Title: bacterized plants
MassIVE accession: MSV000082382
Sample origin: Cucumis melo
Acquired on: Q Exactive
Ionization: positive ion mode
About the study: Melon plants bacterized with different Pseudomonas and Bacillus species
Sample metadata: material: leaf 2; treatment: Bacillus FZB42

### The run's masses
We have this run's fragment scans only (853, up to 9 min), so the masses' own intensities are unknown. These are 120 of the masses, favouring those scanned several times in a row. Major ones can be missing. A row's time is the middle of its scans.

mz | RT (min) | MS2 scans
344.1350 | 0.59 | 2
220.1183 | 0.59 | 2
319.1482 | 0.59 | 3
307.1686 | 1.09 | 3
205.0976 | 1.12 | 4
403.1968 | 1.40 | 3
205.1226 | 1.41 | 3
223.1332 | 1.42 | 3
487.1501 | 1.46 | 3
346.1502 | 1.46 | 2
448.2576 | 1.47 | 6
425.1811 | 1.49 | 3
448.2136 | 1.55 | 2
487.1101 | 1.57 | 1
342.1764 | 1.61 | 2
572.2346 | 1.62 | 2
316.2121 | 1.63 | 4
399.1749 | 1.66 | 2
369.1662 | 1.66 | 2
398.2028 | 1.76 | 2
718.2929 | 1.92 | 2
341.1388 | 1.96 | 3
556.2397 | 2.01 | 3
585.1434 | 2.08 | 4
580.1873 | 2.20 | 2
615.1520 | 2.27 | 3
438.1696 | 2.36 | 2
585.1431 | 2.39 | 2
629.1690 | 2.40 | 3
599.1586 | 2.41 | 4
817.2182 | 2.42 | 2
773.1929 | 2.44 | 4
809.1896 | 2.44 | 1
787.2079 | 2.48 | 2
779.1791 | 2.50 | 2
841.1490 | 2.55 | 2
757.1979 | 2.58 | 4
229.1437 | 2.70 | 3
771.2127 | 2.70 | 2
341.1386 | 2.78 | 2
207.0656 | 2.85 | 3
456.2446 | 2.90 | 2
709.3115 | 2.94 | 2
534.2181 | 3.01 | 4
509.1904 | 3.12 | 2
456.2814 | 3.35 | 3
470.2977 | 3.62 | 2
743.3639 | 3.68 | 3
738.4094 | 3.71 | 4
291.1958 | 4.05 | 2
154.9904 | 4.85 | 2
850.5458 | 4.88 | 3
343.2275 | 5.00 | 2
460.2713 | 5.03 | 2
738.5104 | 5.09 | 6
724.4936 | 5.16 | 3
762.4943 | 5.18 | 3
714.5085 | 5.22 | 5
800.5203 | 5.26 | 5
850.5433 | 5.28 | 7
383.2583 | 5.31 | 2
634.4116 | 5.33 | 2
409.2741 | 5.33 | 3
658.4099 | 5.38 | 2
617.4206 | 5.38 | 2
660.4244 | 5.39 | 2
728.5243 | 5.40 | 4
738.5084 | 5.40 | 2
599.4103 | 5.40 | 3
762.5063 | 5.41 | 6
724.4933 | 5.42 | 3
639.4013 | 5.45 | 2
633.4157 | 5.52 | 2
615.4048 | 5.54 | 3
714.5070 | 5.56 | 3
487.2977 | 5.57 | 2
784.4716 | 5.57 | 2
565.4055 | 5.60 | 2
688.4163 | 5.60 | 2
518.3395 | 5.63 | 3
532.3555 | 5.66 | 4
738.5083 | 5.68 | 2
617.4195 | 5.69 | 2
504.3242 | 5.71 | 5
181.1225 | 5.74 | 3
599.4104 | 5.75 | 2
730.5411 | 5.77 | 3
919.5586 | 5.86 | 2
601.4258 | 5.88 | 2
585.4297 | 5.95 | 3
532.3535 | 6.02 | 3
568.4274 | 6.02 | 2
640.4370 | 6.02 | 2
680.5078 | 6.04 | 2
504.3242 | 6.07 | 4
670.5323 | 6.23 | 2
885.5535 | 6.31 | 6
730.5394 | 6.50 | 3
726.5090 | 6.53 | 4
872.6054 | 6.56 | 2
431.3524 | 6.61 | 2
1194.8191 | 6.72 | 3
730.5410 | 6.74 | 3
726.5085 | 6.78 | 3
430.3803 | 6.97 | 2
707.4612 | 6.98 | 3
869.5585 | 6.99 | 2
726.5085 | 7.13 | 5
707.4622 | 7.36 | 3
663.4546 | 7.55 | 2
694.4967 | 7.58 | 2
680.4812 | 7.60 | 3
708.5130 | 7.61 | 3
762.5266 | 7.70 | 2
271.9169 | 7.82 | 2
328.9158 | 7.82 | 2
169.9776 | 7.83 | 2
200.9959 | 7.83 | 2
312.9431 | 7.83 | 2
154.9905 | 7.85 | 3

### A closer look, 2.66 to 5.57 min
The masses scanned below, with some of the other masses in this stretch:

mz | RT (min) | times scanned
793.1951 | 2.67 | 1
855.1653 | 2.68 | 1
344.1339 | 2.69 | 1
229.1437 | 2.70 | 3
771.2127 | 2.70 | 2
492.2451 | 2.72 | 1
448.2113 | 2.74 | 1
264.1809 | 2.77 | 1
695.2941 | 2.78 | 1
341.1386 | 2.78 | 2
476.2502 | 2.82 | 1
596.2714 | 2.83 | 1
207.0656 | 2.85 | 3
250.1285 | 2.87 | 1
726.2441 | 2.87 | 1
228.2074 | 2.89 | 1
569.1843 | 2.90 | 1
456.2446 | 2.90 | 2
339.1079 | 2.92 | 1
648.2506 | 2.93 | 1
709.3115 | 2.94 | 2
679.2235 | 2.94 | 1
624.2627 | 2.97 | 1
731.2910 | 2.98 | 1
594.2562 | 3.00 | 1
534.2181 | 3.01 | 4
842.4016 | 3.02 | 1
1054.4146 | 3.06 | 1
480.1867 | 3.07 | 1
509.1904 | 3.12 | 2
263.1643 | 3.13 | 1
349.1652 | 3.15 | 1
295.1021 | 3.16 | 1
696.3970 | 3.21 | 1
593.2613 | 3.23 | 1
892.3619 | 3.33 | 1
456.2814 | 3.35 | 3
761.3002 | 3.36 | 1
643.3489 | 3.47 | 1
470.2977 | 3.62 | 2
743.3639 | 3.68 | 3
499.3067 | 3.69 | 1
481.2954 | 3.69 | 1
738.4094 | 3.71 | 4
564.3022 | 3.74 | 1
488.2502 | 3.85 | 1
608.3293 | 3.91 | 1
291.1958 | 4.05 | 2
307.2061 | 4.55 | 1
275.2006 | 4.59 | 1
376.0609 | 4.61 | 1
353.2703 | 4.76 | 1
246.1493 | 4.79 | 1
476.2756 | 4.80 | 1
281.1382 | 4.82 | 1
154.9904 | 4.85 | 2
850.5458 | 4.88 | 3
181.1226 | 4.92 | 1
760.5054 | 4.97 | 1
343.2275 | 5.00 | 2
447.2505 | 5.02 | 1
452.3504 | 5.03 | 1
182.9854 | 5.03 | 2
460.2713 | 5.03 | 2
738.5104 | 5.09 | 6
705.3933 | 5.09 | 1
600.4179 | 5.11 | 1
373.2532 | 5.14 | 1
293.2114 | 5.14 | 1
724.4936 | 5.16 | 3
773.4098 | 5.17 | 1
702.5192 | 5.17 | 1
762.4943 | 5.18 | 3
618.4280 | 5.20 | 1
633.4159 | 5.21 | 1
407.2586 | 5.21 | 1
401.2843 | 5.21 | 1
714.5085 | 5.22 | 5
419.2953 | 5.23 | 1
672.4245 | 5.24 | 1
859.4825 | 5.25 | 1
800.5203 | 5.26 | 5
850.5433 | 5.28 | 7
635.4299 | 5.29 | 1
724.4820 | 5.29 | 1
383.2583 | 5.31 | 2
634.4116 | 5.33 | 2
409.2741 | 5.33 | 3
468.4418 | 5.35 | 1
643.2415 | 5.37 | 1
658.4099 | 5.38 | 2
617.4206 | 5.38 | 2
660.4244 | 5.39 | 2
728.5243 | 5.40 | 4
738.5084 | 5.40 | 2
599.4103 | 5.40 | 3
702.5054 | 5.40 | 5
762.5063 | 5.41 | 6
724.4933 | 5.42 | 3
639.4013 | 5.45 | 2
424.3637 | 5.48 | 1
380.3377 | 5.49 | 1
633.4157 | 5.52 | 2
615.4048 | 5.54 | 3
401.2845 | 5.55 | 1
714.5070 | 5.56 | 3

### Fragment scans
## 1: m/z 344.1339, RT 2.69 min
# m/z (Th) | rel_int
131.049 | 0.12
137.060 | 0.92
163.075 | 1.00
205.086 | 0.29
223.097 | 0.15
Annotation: C15H22NO8+; most likely C15H18O8 as [M+NH4]+. No structure assigned. Estimated probability 0.72.
Peak formulas, by exact mass:
223.097: C12H15O4+
205.086: C12H13O3+
163.075: C10H11O2+
137.060: C8H9O2+
131.049: C9H7O+

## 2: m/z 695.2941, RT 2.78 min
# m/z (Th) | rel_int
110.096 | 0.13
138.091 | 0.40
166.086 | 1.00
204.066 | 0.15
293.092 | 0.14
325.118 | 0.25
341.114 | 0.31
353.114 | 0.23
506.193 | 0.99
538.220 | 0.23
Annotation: C35H43N4O11+; most likely C35H42N4O11 as [M+H]+. No structure assigned. Estimated probability 0.94. Class: Tetrapyrroles and derivatives.
Peak formulas, by exact mass:
538.220: C28H32N3O8+
506.193: C27H28N3O7+
353.114: C19H17N2O5+
341.114: C18H17N2O5+
325.118: C18H17N2O4+
293.092: C17H13N2O3+
204.066: C11H10NO3+
166.086: C9H12NO2+
138.091: C8H12NO+
110.096: C7H12N+

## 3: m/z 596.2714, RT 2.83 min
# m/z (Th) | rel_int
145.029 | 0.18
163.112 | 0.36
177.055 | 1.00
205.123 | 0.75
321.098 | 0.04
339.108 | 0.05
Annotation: C29H42NO12+; most likely C29H38O12 as [M+NH4]+. No structure assigned. Estimated probability 0.97.
Peak formulas, by exact mass:
339.108: C16H19O8+
321.098: C16H17O7+
205.123: C13H17O2+
177.055: C10H9O3+
163.112: C11H15O+
145.029: C9H5O2+

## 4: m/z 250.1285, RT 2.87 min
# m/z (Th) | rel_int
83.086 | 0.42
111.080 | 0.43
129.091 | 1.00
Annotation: C10H20NO6+; most likely C10H16O6 as [M+NH4]+. No structure assigned. Estimated probability 0.98.
Peak formulas, by exact mass:
129.091: C7H13O2+
111.080: C7H11O+
83.086: C6H11+

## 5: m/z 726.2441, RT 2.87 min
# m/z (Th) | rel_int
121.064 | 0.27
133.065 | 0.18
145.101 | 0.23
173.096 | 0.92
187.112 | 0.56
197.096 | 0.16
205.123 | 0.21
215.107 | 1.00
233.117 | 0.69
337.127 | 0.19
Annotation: Candidate ion formulas, none certain: C29H44NO20+ 0.52. Top candidate: [M+NH4]+ of C29H40O20. Under C29H44NO20+: fragments: 337.127 C17H21O7+, 233.117 C14H17O3+, 215.107 C14H15O2+, 205.123 C13H17O2+, 197.096 C14H13O+, 187.112 C13H15O+, 173.096 C12H13O+, 145.101 C11H13+, 133.065 C9H9O+, 121.064 C8H9O+.

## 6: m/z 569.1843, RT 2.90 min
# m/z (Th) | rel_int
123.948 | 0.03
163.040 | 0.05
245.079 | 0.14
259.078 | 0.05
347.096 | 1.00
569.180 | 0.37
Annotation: C24H34NaO14+; most likely C24H34O14 as [M+Na]+. No structure assigned. Estimated probability 0.99.
Peak formulas, by exact mass:
569.180: C24H34NaO14+ precursor
347.096: C12H20NaO10+
259.078: C9H16NaO7+
245.079: C12H14NaO4+
163.040: C9H7O3+

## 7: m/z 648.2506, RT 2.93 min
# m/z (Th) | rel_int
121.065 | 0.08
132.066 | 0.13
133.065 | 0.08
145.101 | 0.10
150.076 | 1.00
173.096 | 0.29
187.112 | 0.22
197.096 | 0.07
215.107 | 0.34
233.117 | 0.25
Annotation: Level 4: C28H42NO16+.
Peak formulas, by exact mass:
233.117: C14H17O3+
215.107: C14H15O2+
197.096: C14H13O+
187.112: C13H15O+
173.096: C12H13O+
150.076: C5H12NO4+
145.101: C11H13+
133.065: C9H9O+
121.065: C8H9O+

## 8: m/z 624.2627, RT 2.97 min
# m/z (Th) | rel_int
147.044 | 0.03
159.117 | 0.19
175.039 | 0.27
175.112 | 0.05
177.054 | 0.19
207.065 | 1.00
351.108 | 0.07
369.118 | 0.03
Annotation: Candidate ion formulas, none certain: C34H42NO8S+ 0.46. Low-mass fragments fit 159.117 C12H15+.

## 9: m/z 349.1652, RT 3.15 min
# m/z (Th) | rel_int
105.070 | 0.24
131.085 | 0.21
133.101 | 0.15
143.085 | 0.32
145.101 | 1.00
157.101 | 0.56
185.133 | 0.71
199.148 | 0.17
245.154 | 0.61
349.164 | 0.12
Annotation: Best ion formula, uncertain: C19H25O6+. Estimated probability 0.51.
Peak formulas, by exact mass:
349.164: C19H25O6+ precursor
245.154: C16H21O2+
199.148: C15H19+
185.133: C14H17+
157.101: C12H13+
145.101: C11H13+
143.085: C11H11+
133.101: C10H13+
131.085: C10H11+
105.070: C8H9+

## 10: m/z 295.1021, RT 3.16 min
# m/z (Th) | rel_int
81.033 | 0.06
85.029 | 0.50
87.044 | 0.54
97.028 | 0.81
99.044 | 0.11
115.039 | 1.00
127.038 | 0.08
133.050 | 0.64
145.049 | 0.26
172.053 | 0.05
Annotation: The ion is C11H19O9+. Estimated probability 1.00.
Peak formulas, by exact mass:
145.049: C6H9O4+
133.050: C5H9O4+
127.038: C6H7O3+
115.039: C5H7O3+
99.044: C5H7O2+
97.028: C5H5O2+
87.044: C4H7O2+
85.029: C4H5O2+
81.033: C5H5O+

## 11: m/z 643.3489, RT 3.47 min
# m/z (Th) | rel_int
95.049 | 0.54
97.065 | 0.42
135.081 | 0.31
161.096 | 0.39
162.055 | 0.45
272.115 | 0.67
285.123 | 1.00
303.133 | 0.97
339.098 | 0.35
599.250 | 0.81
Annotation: Low-mass fragments fit 135.081 C9H11O+, 97.065 C6H9O+, 95.049 C6H7O+.

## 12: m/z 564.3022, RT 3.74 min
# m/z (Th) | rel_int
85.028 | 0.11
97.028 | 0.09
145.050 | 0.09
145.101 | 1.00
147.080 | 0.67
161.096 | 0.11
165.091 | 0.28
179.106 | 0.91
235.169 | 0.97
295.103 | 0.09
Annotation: C26H46NO12+; most likely C26H42O12 as [M+NH4]+. No structure assigned. Estimated probability 0.98.
Peak formulas, by exact mass:
295.103: C11H19O9+
235.169: C15H23O2+
179.106: C11H15O2+
165.091: C10H13O2+
161.096: C11H13O+
147.080: C10H11O+
145.101: C11H13+
145.050: C6H9O4+
97.028: C5H5O2+
85.028: C4H5O2+

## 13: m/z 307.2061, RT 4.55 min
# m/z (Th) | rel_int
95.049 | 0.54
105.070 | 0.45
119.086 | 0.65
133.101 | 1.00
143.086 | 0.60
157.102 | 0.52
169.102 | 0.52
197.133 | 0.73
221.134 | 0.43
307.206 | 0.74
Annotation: Best ion formula, uncertain: C22H27O+. Estimated probability 0.81.
Peak formulas, by exact mass:
307.206: C22H27O+ precursor
197.133: C15H17+
169.102: C13H13+
157.102: C12H13+
143.086: C11H11+
133.101: C10H13+
119.086: C9H11+
105.070: C8H9+
95.049: C6H7O+

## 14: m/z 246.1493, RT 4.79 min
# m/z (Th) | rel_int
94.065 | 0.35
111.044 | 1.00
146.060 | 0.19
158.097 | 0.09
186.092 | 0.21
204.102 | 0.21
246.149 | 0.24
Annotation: C15H20NO2+; most likely C15H19NO2 as [M+H]+. No structure assigned. Estimated probability 0.82.
Peak formulas, by exact mass:
246.149: C15H20NO2+ precursor
204.102: C12H14NO2+
186.092: C12H12NO+
158.097: C11H12N+
146.060: C9H8NO+
111.044: C6H7O2+
94.065: C6H8N+

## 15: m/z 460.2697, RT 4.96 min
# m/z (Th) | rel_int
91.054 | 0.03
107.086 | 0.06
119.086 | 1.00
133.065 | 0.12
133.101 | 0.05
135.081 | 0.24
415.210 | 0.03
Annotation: Best ion formula, uncertain: C26H38NO6+. A better scan would help confirm this. Estimated probability 0.88.
Peak formulas, by exact mass:
135.081: C9H11O+
133.101: C10H13+
133.065: C9H9O+
119.086: C9H11+
107.086: C8H11+

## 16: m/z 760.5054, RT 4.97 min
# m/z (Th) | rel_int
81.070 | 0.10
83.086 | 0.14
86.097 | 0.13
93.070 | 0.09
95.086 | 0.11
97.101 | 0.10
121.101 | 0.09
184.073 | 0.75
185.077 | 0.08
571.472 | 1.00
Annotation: Low-mass fragments fit 121.101 C9H13+, 97.101 C7H13+, 95.086 C7H11+, 93.070 C7H9+, 86.097 C5H12N+, 83.086 C6H11+, 81.070 C6H9+.

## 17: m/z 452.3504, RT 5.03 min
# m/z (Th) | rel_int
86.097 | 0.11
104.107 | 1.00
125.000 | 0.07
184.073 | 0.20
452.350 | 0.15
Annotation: [M+H]+ of C23H50NO5P; a weak lead is 8-decoxyoctyl 2-(trimethylazaniumyl)ethyl phosphate, CCCCCCCCCCOCCCCCCCCOP(=O)([O-])OCC[N+](C)(C)C or something close to it. Estimated probability 0.50.
Peak formulas, by exact mass:
452.350: C23H51NO5P+ precursor
184.073: C5H15NO4P+
125.000: C2H6O4P+
104.107: C5H14NO+
86.097: C5H12N+

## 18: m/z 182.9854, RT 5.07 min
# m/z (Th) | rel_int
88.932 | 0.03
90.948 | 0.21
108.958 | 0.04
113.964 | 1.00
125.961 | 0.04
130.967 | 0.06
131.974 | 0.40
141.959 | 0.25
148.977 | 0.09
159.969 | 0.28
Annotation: Reads as iron adduct ion (FeC5H7N2O2+). Estimated probability 0.91.

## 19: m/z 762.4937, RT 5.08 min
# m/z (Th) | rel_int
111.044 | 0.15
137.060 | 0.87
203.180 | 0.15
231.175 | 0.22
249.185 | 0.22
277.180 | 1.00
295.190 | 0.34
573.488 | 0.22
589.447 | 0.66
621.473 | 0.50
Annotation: Losses from the precursor: C2H8NO4P to 621.473. Low-mass fragments fit 111.044 C6H7O2+.

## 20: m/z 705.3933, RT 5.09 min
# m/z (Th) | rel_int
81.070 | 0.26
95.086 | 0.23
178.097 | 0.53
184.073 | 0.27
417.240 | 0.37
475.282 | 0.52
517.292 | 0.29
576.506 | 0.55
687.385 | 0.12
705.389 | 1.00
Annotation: Low-mass fragments fit 95.086 C7H11+, 81.070 C6H9+.

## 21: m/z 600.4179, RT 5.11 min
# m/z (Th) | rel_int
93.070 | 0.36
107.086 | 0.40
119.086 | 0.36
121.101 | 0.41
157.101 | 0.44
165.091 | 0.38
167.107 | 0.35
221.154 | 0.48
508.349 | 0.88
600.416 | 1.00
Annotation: Low-mass fragments fit 157.101 C12H13+, 121.101 C9H13+, 119.086 C9H11+, 107.086 C8H11+, 93.070 C7H9+.

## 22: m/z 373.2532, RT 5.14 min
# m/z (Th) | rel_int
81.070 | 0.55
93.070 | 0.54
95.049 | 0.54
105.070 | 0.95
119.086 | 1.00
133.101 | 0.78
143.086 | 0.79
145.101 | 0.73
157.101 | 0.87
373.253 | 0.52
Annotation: Best ion formula, uncertain: C27H33O+. Another ion of the same compound would help confirm this. Estimated probability 0.80.
Peak formulas, by exact mass:
373.253: C27H33O+ precursor
157.101: C12H13+
145.101: C11H13+
143.086: C11H11+
133.101: C10H13+
119.086: C9H11+
105.070: C8H9+
95.049: C6H7O+
93.070: C7H9+
81.070: C6H9+

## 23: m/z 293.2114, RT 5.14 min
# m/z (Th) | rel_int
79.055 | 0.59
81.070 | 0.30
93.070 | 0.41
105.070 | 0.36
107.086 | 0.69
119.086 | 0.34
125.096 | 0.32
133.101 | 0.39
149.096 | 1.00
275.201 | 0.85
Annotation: A weak lead: FA 18:4;O, C18H28O3, [M+H]+. Estimated probability 0.54.
Peak formulas, by exact mass:
275.201: C18H27O2+
149.096: C10H13O+
133.101: C10H13+
125.096: C8H13O+
119.086: C9H11+
107.086: C8H11+
105.070: C8H9+
93.070: C7H9+
81.070: C6H9+
79.055: C6H7+

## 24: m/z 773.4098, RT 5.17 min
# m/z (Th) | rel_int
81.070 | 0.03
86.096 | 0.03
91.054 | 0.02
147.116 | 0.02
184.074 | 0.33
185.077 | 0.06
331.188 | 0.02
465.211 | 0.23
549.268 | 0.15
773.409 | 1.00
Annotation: Low-mass fragments fit 91.054 C7H7+, 86.096 C5H12N+, 81.070 C6H9+.

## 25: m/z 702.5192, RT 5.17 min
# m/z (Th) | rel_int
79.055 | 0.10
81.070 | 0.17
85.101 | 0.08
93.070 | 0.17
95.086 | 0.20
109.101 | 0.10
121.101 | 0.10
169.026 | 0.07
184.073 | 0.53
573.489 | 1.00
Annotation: Low-mass fragments fit 121.101 C9H13+, 109.101 C8H13+, 95.086 C7H11+, 93.070 C7H9+, 85.101 C6H13+, 81.070 C6H9+, 79.055 C6H7+.

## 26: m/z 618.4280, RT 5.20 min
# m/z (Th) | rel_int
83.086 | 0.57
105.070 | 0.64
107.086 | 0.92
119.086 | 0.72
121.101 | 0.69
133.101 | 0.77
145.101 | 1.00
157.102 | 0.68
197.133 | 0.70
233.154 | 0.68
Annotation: Candidate ion formulas, none certain: C36H61NO5P+ 0.17. Low-mass fragments fit 157.102 C12H13+, 145.101 C11H13+, 133.101 C10H13+, 121.101 C9H13+, 119.086 C9H11+, 107.086 C8H11+, 105.070 C8H9+, 83.086 C6H11+.

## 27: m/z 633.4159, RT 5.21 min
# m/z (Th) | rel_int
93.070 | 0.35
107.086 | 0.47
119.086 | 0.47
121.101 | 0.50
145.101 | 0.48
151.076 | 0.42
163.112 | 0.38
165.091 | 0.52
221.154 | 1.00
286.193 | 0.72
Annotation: Best ion formula, uncertain: C40H57O6+. Estimated probability 0.64.
Peak formulas, by exact mass:
286.193: C19H26O2+•
221.154: C14H21O2+
165.091: C10H13O2+
163.112: C11H15O+
151.076: C9H11O2+
145.101: C11H13+
121.101: C9H13+
119.086: C9H11+
107.086: C8H11+
93.070: C7H9+

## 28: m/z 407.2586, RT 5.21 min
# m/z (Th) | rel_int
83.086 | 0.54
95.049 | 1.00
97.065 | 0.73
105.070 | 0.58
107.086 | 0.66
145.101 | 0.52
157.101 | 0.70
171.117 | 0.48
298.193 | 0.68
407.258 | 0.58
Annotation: Best ion formula, uncertain: C27H35O3+. Estimated probability 0.81.
Peak formulas, by exact mass:
407.258: C27H35O3+ precursor
298.193: C20H26O2+•
171.117: C13H15+
157.101: C12H13+
145.101: C11H13+
107.086: C8H11+
105.070: C8H9+
97.065: C6H9O+
95.049: C6H7O+
83.086: C6H11+

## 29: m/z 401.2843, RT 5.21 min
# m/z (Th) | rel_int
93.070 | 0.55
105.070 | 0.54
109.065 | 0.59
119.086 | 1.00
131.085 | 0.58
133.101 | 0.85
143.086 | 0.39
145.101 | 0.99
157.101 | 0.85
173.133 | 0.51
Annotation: Candidate ion formulas, none certain: C29H37O+ 0.90. Under C29H37O+: fragment formulas: 173.133 C13H17+, 157.101 C12H13+, 145.101 C11H13+, 143.086 C11H11+, 133.101 C10H13+, 131.085 C10H11+, 119.086 C9H11+, 109.065 C7H9O+, 105.070 C8H9+, 93.070 C7H9+.

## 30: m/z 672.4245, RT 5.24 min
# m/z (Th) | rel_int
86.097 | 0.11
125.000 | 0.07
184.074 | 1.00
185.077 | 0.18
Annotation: The ion is C35H63NO9P+. Estimated probability 0.96.
Peak formulas, by exact mass:
184.074: C5H15NO4P+
125.000: C2H6O4P+
86.097: C5H12N+

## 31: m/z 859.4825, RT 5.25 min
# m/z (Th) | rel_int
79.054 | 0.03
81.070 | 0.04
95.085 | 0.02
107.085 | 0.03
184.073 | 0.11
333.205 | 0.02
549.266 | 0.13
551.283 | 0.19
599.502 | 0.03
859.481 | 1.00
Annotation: Low-mass fragments fit 107.085 C8H11+, 95.085 C7H11+, 81.070 C6H9+, 79.054 C6H7+.

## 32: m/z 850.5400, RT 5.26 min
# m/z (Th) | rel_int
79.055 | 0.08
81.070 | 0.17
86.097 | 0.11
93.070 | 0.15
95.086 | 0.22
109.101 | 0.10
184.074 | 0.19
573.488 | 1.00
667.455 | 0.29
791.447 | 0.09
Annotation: C43H81NO13P+; most likely C43H77O13P as [M+NH4]+. No structure assigned. Estimated probability 0.97.
Peak formulas, by exact mass:
573.488: C37H65O4+
184.074: C5H15NO4P+
109.101: C8H13+
95.086: C7H11+
93.070: C7H9+
81.070: C6H9+
79.055: C6H7+

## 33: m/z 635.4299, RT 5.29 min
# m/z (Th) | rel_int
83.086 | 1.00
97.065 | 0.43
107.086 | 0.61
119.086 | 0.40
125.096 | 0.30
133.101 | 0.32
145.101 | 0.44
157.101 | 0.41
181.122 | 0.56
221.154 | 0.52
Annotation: Candidate ion formulas, none certain: C40H59O6+ 0.25; C33H64O9P+ 0.22. Low-mass fragments fit 157.101 C12H13+, 145.101 C11H13+, 133.101 C10H13+, 125.096 C8H13O+, 119.086 C9H11+, 107.086 C8H11+, 97.065 C6H9O+, 83.086 C6H11+.

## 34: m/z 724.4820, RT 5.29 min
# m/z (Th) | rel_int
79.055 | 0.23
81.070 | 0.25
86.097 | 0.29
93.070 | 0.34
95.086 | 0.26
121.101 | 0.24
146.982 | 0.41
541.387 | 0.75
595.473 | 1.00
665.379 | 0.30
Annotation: Low-mass fragments fit 121.101 C9H13+, 95.086 C7H11+, 93.070 C7H9+, 86.097 C5H12N+, 81.070 C6H9+, 79.055 C6H7+.

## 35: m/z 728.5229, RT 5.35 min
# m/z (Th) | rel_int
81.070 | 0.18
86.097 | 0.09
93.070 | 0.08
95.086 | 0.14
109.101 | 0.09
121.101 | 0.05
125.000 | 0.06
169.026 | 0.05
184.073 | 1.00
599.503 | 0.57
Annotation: Best ion formula, uncertain: C40H75NO8P+. Estimated probability 0.58.
Peak formulas, by exact mass:
599.503: C39H67O4+
184.073: C5H15NO4P+
169.026: C4H10O5P+
125.000: C2H6O4P+
121.101: C9H13+
109.101: C8H13+
95.086: C7H11+
93.070: C7H9+
86.097: C5H12N+
81.070: C6H9+

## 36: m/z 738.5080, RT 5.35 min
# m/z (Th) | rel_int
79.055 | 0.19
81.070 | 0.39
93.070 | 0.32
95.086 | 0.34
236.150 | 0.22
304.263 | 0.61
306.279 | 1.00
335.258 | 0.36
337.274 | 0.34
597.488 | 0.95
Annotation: The ion is C41H73NO8P+. Estimated probability 1.00.
Peak formulas, by exact mass:
597.488: C39H65O4+
337.274: C21H37O3+
335.258: C21H35O3+
306.279: C20H36NO+
304.263: C20H34NO+
236.150: C10H22NO5+
95.086: C7H11+
93.070: C7H9+
81.070: C6H9+
79.055: C6H7+

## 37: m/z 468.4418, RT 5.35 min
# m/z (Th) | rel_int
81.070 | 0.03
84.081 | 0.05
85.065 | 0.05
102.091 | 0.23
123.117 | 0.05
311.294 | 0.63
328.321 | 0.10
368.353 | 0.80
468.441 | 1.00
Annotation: [M+H]+ of C29H57NO3; probably CCCCCCCCCCCCCCCCCC(=O)OCCN1C(C)(C)CC(O)CC1(C)C or a near isomer. Estimated probability 0.71. Class: Fatty Acyls.
Peak formulas, by exact mass:
468.441: C29H58NO3+ precursor
368.353: C23H46NO2+
328.321: C20H42NO2+
311.294: C20H39O2+
123.117: C9H15+
102.091: C5H12NO+
85.065: C5H9O+
84.081: C5H10N+
81.070: C6H9+

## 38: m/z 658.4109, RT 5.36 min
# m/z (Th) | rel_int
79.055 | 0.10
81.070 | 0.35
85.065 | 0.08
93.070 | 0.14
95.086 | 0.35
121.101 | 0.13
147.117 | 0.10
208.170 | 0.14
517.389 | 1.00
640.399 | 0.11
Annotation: Best ion formula, uncertain: C34H61NO9P+.
Peak formulas, by exact mass:
640.399: C34H59NO8P+
517.389: C32H53O5+
208.170: C13H22NO+
147.117: C11H15+
121.101: C9H13+
95.086: C7H11+
93.070: C7H9+
85.065: C5H9O+
81.070: C6H9+
79.055: C6H7+

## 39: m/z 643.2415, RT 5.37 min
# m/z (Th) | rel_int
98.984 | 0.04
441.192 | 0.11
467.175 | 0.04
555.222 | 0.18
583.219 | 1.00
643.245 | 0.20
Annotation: C34H35N4O9+; most likely C34H34N4O9 as [M+H]+. No structure assigned. Estimated probability 0.83.
Peak formulas, by exact mass:
643.245: C34H35N4O9+ precursor
583.219: C32H31N4O7+
555.222: C31H31N4O6+

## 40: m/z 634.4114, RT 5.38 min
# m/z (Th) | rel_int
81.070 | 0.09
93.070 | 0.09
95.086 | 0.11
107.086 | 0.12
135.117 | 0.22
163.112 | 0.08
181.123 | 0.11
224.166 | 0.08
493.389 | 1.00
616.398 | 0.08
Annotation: Best ion formula, uncertain: C32H61NO9P+. Estimated probability 0.77.
Peak formulas, by exact mass:
616.398: C32H59NO8P+
493.389: C30H53O5+
224.166: C13H22NO2+
181.123: C11H17O2+
163.112: C11H15O+
135.117: C10H15+
107.086: C8H11+
95.086: C7H11+
93.070: C7H9+
81.070: C6H9+

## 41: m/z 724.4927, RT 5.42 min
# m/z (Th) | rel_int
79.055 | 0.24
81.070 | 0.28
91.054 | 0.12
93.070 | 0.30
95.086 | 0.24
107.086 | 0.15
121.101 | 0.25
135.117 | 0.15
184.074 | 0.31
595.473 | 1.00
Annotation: Best ion formula, uncertain: C40H71NO8P+. Estimated probability 0.86.
Peak formulas, by exact mass:
184.074: C5H15NO4P+
135.117: C10H15+
121.101: C9H13+
107.086: C8H11+
95.086: C7H11+
93.070: C7H9+
91.054: C7H7+
81.070: C6H9+
79.055: C6H7+

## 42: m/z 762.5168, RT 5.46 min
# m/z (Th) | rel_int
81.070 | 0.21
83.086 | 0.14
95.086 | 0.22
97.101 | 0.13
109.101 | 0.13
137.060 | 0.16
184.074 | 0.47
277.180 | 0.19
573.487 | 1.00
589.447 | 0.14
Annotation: Low-mass fragments fit 109.101 C8H13+, 97.101 C7H13+, 95.086 C7H11+, 83.086 C6H11+, 81.070 C6H9+.

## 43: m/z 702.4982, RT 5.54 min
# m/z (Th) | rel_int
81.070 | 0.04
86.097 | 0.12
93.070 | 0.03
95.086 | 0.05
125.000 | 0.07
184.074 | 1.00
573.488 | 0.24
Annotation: Best ion formula, uncertain: C38H71NO8P+. The selected precursor is its M+2 isotope peak. Estimated probability 0.52.

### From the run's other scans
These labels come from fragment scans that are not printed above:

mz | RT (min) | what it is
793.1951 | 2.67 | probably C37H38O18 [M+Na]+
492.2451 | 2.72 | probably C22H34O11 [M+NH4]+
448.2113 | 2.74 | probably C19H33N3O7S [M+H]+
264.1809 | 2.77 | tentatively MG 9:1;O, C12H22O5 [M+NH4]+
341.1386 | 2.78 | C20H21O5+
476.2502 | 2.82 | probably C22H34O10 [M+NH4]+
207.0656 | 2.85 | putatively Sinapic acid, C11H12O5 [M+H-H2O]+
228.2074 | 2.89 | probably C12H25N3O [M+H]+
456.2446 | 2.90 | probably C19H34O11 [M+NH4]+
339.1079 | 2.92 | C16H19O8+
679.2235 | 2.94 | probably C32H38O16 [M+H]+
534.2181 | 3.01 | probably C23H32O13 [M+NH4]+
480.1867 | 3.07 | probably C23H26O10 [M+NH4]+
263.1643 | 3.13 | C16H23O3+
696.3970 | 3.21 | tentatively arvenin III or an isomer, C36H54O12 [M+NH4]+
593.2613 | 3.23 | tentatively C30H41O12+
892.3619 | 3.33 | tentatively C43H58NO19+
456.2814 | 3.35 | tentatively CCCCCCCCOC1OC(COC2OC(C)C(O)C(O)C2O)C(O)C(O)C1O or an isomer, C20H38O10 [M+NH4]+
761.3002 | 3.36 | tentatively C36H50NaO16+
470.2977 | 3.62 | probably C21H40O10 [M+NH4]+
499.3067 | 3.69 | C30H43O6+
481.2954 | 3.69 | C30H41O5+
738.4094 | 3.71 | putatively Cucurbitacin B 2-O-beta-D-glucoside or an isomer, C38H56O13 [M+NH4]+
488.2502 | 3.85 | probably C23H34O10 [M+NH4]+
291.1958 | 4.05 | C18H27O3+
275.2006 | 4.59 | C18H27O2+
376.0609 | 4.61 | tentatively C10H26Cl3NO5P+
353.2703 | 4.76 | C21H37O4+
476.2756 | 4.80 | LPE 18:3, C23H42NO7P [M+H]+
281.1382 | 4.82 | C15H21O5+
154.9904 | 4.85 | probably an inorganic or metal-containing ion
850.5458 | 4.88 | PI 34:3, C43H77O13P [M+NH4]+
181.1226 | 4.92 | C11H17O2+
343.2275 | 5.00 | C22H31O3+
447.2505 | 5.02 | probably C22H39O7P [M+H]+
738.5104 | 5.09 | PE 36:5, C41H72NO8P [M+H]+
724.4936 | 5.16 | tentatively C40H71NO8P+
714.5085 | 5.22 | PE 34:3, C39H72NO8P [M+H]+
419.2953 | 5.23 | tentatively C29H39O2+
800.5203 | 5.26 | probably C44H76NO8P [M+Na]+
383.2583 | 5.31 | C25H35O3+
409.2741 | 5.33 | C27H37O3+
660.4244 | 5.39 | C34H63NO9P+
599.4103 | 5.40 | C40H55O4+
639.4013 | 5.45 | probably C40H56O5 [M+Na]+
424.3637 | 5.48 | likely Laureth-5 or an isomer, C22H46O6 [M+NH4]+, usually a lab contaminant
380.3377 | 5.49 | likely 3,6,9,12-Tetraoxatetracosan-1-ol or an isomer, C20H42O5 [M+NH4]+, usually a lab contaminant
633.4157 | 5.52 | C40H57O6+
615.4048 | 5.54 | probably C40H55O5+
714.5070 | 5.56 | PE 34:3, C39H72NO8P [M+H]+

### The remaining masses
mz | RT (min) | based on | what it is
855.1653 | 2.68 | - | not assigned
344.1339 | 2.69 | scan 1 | probably C15H18O8 [M+NH4]+
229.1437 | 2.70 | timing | probably [M+H-H2O]+ of the molecule that gives 264.1809 (tentatively MG 9:1;O)
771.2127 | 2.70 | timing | probably [M+H]+ of the molecule that gives 793.1951 (C37H38O18)
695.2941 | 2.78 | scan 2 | probably C35H42N4O11 [M+H]+
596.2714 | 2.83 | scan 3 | probably C29H38O12 [M+NH4]+
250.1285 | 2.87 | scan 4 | probably C10H16O6 [M+NH4]+
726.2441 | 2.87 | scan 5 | not assigned
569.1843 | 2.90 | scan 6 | probably C24H34O14 [M+Na]+
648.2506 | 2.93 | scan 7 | C28H42NO16+
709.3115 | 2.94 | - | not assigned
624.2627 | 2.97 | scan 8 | not assigned
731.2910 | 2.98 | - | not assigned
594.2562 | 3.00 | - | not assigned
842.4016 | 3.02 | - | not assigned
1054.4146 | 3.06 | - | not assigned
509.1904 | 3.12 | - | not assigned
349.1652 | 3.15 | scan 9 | tentatively C19H25O6+
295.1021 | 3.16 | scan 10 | C11H19O9+
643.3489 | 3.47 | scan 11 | not assigned
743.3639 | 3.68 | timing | probably [M+Na]+ of the molecule that gives 738.4094 (putatively Cucurbitacin B 2-O-beta-D-glucoside or an isomer)
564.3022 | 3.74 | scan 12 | probably C26H42O12 [M+NH4]+
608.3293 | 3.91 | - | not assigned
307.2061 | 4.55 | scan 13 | tentatively C22H27O+
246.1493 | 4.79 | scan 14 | probably C15H19NO2 [M+H]+
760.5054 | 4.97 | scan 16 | not assigned
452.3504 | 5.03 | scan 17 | tentatively 8-decoxyoctyl 2-(trimethylazaniumyl)ethyl phosphate or an isomer, C23H50NO5P [M+H]+, usually a lab contaminant
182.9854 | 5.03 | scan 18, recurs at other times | probably an iron adduct ion (perhaps background, or a peak's tail)
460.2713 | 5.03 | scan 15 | tentatively C26H38NO6+
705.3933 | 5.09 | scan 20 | not assigned
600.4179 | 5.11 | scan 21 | not assigned
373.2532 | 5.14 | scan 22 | tentatively C27H33O+
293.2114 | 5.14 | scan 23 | tentatively FA 18:4;O, C18H28O3 [M+H]+
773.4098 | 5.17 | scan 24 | not assigned
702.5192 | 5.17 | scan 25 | not assigned
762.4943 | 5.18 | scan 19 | not assigned
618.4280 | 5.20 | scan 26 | not assigned
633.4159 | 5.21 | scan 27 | tentatively C40H57O6+
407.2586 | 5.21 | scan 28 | tentatively C27H35O3+
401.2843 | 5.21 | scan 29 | not assigned
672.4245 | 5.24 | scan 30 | C35H63NO9P+
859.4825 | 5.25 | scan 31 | not assigned
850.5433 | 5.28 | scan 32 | probably C43H77O13P [M+NH4]+
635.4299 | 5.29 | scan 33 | not assigned
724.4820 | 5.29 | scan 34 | not assigned
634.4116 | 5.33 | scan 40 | tentatively C32H61NO9P+
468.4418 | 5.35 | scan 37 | likely CCCCCCCCCCCCCCCCCC(=O)OCCN1C(C)(C)CC(O)CC1(C)C or an isomer, C29H57NO3 [M+H]+, usually a lab contaminant
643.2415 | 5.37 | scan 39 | probably C34H34N4O9 [M+H]+
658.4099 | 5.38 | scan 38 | tentatively C34H61NO9P+
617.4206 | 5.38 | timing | probably [M+H]+ of the molecule that gives 639.4013 (C40H56O5)
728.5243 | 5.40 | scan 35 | tentatively C40H75NO8P+
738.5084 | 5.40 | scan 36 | C41H73NO8P+
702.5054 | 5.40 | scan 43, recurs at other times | perhaps an isotope peak of C38H71NO8P+ (perhaps background, or a peak's tail)
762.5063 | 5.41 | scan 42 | not assigned
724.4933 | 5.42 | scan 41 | tentatively C40H71NO8P+
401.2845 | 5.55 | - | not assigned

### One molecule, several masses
- At 2.67 min, 2 masses probably come from one molecule, C37H38O18: 793.1951 [M+Na]+ and 771.2127 [M+H]+.
- At 2.77 min, 2 masses probably come from one molecule, tentatively MG 9:1;O (C12H22O5): 264.1809 [M+NH4]+ and 229.1437 [M+H-H2O]+.
- At 3.71 min, 2 masses probably come from one molecule, putatively Cucurbitacin B 2-O-beta-D-glucoside or an isomer (C38H56O13): 738.4094 [M+NH4]+ and 743.3639 [M+Na]+.
- At 5.45 min, 2 masses probably come from one molecule, C40H56O5: 639.4013 [M+Na]+ and 617.4206 [M+H]+.